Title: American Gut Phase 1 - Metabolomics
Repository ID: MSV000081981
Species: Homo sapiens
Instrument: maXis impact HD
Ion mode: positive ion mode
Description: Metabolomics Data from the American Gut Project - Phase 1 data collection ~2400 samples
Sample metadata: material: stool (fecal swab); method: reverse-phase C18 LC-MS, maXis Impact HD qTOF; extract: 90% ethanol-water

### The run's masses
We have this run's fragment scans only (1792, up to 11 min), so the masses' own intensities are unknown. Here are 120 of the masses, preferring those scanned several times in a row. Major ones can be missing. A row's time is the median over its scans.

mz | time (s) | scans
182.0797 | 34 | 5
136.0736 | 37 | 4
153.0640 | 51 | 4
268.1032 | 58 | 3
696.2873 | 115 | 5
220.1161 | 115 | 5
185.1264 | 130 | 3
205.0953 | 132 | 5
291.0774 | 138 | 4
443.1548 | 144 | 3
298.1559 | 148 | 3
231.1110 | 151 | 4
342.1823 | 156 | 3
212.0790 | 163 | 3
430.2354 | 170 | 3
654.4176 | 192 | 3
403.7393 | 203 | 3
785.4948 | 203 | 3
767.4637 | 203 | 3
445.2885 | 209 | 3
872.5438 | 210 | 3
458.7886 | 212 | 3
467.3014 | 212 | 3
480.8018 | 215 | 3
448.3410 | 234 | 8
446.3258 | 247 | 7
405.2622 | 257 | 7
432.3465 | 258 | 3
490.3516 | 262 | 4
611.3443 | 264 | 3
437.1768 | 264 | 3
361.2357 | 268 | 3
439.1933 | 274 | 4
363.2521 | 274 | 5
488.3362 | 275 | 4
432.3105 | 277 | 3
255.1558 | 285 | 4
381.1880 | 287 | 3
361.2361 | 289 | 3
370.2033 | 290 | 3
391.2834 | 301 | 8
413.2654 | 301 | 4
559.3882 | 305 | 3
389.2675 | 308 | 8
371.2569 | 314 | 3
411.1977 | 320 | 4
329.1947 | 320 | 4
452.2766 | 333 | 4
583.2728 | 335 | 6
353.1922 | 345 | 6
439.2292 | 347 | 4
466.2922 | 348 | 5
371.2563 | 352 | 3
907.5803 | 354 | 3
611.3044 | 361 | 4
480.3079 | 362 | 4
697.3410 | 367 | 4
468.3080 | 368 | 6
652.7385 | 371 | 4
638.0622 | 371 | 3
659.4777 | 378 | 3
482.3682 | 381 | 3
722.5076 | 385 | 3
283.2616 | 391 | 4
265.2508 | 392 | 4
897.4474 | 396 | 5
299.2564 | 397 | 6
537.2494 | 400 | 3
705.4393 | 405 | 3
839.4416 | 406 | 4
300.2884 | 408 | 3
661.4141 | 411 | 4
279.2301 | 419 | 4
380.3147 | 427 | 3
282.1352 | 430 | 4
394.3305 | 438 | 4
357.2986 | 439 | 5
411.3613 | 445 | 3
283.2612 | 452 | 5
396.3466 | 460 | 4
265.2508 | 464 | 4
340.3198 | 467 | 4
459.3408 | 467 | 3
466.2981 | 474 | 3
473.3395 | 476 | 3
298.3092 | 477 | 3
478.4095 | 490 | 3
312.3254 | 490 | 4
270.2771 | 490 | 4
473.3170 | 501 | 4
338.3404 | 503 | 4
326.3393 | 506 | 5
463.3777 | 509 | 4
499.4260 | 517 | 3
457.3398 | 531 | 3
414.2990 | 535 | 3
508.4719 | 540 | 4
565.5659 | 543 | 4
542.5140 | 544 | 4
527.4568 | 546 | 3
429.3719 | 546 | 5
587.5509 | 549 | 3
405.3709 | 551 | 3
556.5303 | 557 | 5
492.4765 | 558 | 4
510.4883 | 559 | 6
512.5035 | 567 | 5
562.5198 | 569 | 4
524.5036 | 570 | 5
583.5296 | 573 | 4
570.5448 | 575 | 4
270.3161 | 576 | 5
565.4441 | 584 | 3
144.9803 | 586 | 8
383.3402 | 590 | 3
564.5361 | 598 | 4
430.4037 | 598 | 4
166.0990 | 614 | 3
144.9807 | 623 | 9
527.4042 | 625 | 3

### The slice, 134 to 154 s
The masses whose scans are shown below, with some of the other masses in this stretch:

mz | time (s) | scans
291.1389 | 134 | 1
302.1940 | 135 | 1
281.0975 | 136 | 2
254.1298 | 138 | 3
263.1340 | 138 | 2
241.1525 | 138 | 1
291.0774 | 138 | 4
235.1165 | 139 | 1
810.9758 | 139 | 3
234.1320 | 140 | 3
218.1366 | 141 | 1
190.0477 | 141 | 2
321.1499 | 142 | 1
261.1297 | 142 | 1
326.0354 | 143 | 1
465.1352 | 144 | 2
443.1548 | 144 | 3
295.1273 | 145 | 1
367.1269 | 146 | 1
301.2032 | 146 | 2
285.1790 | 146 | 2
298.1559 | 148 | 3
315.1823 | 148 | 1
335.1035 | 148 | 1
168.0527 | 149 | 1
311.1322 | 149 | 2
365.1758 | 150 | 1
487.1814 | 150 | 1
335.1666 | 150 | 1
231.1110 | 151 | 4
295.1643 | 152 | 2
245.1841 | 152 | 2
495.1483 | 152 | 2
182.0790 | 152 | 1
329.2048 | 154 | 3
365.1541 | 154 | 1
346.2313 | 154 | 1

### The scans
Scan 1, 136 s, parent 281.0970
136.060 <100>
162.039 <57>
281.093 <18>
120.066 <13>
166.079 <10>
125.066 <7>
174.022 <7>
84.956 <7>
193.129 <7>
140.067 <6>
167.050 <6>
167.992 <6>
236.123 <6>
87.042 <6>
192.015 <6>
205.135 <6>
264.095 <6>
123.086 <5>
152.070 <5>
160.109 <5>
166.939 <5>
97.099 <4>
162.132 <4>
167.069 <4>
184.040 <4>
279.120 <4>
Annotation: Tentatively 3-hydroxy-2-(7H-purin-6-ylcarbamoylamino)butanoic acid, CC(O)C(NC(=O)Nc1ncnc2nc[nH]c12)C(=O)O (C10H12N6O4, [M+H]+). Estimated probability 0.60.
Peak assignments:
- 162.039: C6H4N5O+
Candidates for C10H12N6O4 [M+H]+, with the chance of each:
- 3-hydroxy-2-(7H-purin-6-ylcarbamoylamino)butanoic acid, CC(O)C(NC(=O)Nc1ncnc2nc[nH]c12)C(=O)O 60%
- none of these 40%

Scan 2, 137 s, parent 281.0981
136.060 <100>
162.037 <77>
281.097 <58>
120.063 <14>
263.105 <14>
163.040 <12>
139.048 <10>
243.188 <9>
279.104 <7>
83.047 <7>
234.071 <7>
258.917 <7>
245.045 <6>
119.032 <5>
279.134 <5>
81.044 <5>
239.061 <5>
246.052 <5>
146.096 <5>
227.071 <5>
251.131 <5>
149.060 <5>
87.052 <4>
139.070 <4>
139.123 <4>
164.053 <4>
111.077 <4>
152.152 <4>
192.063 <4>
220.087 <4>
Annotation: C10H13N6O4+; most likely C10H12N6O4 as [M+H]+. No structure assigned. Estimated probability 0.89.
Peak assignments:
- 281.097: precursor
- 119.032: C4H7O4+
- 81.044: C4H5N2+

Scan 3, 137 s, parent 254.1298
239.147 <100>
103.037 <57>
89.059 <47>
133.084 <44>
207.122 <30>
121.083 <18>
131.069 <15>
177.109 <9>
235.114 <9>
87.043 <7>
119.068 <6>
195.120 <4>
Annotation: No annotation.

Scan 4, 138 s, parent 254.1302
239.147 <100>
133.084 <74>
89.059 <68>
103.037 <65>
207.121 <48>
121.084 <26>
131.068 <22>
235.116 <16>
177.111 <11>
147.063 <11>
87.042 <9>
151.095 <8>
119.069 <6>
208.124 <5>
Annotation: Low-mass fragments fit 121.084 C5H13O3+.

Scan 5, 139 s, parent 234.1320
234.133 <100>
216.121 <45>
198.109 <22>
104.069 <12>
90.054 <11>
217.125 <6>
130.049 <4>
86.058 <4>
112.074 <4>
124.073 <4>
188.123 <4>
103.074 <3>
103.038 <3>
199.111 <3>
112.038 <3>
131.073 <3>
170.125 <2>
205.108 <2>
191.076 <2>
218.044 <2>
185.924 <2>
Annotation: Tentatively Hopantenic acid, CC(C)(CO)C(O)C(=O)NCCCC(=O)O or a related isomer (C10H19NO5, [M+H]+). Estimated probability 0.58.
Peak assignments:
- 234.133: precursor
- 216.121: C10H18NO4+
- 198.109: C10H16NO3+
- 130.049: C5H8NO3+
- 124.073: C7H10NO+
- 112.074: C6H10NO+
- 112.038: C5H6NO2+
- 104.069: C4H10NO2+
- 103.074: C5H11O2+
- 103.038: C4H7O3+
- 90.054: C3H8NO2+
- 86.058: C4H8NO+
Candidates for C10H19NO5 [M+H]+, with the chance of each:
- Hopantenic acid, CC(C)(CO)C(O)C(=O)NCCCC(=O)O 21%
- none of these 79%

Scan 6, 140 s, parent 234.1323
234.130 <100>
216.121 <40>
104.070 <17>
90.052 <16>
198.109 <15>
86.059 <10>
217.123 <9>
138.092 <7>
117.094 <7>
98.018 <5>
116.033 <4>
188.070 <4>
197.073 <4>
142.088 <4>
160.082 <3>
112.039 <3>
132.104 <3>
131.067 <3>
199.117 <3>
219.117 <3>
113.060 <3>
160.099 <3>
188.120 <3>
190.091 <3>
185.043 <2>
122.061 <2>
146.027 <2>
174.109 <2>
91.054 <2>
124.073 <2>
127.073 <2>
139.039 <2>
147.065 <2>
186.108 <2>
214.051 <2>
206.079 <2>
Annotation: Best ion formula, uncertain: C10H20NO5+. Estimated probability 0.84.
Peak assignments:
- 234.130: precursor
- 216.121: C10H18NO4+
- 198.109: C10H16NO3+
- 147.065: C6H11O4+
- 138.092: C8H12NO+
- 127.073: C7H11O2+
- 116.033: C4H6NO3+
- 113.060: C6H9O2+
- 112.039: C5H6NO2+
- 104.070: C4H10NO2+
- 86.059: C4H8NO+
Candidates for C10H19NO5 [M+H]+, with the chance of each:
- Hopantenic acid, CC(C)(CO)C(O)C(=O)NCCCC(=O)O 26%
- none of these 74%

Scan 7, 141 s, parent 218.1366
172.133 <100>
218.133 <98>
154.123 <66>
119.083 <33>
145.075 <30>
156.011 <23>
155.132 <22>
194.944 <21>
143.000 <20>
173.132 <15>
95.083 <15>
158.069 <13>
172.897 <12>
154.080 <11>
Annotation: Best ion formula, uncertain: C10H20NO4+.

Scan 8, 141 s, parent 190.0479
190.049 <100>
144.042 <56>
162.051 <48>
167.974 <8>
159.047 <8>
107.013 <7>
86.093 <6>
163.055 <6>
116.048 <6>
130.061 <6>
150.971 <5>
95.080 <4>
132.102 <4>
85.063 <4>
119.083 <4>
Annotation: Best ion formula, uncertain: C10H8NO3+. A better scan would help confirm this.

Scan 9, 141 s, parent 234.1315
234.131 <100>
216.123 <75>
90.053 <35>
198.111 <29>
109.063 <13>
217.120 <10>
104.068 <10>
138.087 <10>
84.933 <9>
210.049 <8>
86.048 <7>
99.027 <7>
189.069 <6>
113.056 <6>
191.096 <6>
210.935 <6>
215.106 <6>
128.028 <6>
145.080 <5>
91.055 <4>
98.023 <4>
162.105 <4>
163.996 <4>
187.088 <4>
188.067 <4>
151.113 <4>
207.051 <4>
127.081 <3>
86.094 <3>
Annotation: Best ion formula, uncertain: C10H20NO5+. Estimated probability 0.53.
Peak assignments:
- 234.131: precursor
- 216.123: C10H18NO4+
- 198.111: C10H16NO3+
- 109.063: C7H9O+
- 104.068: C4H10NO2+
- 98.023: C4H4NO2+
- 86.094: C5H12N+

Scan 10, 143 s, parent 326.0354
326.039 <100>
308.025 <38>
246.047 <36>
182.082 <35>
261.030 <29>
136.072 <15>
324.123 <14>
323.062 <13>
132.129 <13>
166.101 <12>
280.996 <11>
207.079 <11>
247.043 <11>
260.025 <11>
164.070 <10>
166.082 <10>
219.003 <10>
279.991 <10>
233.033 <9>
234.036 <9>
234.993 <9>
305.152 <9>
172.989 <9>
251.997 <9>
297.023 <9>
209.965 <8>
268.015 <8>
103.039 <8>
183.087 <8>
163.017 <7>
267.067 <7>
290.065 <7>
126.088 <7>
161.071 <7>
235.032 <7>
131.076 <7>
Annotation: Tentative formulas, best first: C10H16NO7S2+, score 0.16. Mass differences fit H2O to 308.025, C2H6O to 279.991.

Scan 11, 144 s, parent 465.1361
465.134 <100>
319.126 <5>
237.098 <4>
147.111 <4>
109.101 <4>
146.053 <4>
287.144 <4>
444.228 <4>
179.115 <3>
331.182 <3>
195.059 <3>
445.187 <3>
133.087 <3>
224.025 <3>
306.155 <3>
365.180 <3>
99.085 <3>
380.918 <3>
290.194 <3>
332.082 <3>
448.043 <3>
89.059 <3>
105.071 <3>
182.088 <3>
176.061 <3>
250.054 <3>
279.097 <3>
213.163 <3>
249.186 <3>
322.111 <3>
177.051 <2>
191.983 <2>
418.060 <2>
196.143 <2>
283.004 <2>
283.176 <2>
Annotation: Best ion formula, uncertain: C20H26NaO11+. A better scan would help confirm this.

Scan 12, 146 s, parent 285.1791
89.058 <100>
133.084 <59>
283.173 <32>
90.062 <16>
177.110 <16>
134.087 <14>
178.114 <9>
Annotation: Best ion formula, uncertain: C14H25N2O4+. This ion alone may not settle the call. Estimated probability 0.71.

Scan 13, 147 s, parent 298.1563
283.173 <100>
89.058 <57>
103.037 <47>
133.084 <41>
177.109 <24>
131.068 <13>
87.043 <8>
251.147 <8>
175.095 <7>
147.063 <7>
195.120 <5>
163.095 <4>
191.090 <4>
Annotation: Low-mass fragments fit 89.058 C4H9O2+, 87.043 C4H7O2+. Often a marker: 89.058 (polyethylene glycol unit); isomers are possible.

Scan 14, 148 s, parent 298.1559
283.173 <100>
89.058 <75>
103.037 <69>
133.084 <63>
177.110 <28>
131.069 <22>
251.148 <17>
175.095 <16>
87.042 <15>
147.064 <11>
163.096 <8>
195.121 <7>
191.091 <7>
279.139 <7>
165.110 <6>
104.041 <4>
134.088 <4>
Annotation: Low-mass fragments fit 89.058 C4H9O2+, 87.042 C4H7O2+. Often a marker: 89.058 (polyethylene glycol unit); isomers are possible.

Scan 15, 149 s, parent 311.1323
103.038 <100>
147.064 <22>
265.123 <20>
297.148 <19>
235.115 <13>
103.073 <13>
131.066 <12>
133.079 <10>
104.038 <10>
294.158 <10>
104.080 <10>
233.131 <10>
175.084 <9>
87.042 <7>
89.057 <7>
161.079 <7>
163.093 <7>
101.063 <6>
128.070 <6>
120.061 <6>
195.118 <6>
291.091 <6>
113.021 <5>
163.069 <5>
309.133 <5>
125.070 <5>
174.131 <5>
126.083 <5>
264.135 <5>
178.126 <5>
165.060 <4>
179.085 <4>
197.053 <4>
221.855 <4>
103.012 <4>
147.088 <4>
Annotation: Best ion formula, uncertain: C12H23O9+. Estimated probability 0.50.
Peak assignments:
- 235.115: C10H19O6+
- 161.079: C7H13O4+
- 147.064: C6H11O4+
- 113.021: C5H5O3+
- 103.038: C4H7O3+

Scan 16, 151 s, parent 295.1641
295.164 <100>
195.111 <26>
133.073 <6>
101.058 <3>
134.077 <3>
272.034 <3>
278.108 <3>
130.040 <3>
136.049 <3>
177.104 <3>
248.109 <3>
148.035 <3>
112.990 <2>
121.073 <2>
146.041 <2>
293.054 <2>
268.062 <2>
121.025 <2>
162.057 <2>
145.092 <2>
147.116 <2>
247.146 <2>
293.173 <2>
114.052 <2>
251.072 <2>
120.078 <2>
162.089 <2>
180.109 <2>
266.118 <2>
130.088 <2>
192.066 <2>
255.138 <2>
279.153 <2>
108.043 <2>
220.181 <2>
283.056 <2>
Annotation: Best ion formula, uncertain: C15H23N2O4+. Estimated probability 0.53.
Peak assignments:
- 295.164: precursor
- 195.111: C10H15N2O2+
- 162.089: C10H12NO+
- 147.116: C11H15+
- 120.078: C8H10N+
- 108.043: C6H6NO+
- 101.058: C5H9O2+
Candidates for C15H22N2O4 [M+H]+, with the chance of each:
- CC(C)(C)OC(=O)NC(CO)C(=O)NCc1ccccc1 22%
- Cc1cc(OCCC2(O)COC2)nc(N2CCOCC2)c1 5%
- none of these 73%

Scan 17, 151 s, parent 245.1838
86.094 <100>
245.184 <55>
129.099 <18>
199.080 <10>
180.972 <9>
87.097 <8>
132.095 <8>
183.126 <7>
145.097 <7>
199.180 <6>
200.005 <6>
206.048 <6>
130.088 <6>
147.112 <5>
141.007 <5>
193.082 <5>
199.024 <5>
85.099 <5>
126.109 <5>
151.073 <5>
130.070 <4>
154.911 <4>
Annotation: C12H25N2O3+; most likely C12H24N2O3 as [M+H]+. No structure assigned. Estimated probability 0.89. Class: Carboxylic acids and derivatives.
Peak assignments:
- 245.184: precursor
- 199.180: C11H23N2O+
- 147.112: C6H15N2O2+
- 145.097: C6H13N2O2+
- 86.094: C5H12N+
Candidates for C12H24N2O3 [M+H]+, with the chance of each:
- Leucylleucine, CC(C)CC(N)C(=O)NC(CC(C)C)C(=O)O 13%
- H-Leu-Ile-OH, CCC(C)C(NC(=O)C(N)CC(C)C)C(=O)O 8%
- none of these 79%

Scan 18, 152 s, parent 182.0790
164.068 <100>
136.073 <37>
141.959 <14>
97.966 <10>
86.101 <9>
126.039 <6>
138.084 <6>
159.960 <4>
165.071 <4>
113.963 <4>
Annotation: C9H12NO3+; most likely C9H11NO3 as [M+H]+. No structure assigned. A better scan would help confirm this. Estimated probability 0.85.
Peak assignments:
- 164.068: C9H10NO2+

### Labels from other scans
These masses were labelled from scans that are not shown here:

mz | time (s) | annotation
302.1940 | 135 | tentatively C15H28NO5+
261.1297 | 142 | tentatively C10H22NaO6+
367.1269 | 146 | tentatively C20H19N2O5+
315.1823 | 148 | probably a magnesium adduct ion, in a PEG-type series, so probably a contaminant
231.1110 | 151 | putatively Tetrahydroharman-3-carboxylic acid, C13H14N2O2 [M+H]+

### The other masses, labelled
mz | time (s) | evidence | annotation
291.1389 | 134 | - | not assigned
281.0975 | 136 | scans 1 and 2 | tentatively 3-hydroxy-2-(7H-purin-6-ylcarbamoylamino)butanoic acid, C10H12N6O4 [M+H]+
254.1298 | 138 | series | probably an ethoxylated polymer, in a series 44.026 Da apart in neutral mass
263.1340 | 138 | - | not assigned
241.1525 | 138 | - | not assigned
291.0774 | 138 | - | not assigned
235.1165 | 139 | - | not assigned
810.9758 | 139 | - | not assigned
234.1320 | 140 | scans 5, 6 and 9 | tentatively Hopantenic acid or an isomer, C10H19NO5 [M+H]+
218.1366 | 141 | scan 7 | tentatively C10H20NO4+
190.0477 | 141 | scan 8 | tentatively C10H8NO3+
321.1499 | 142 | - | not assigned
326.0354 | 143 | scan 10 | not assigned
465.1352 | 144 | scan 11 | tentatively C20H26NaO11+
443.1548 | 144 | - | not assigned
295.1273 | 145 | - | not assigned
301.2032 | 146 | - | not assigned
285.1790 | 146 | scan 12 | tentatively C14H25N2O4+
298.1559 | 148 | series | probably an ethoxylated polymer, in a series 44.026 Da apart in neutral mass
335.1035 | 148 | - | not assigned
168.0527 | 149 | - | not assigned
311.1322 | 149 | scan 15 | tentatively C12H23O9+
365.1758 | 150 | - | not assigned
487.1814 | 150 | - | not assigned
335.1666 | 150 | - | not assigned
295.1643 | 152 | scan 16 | tentatively C15H23N2O4+
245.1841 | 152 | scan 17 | probably C12H24N2O3 [M+H]+
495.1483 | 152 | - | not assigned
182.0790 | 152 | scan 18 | probably C9H11NO3 [M+H]+
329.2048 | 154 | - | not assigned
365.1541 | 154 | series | probably an ethoxylated polymer, in a series 44.026 Da apart in neutral mass
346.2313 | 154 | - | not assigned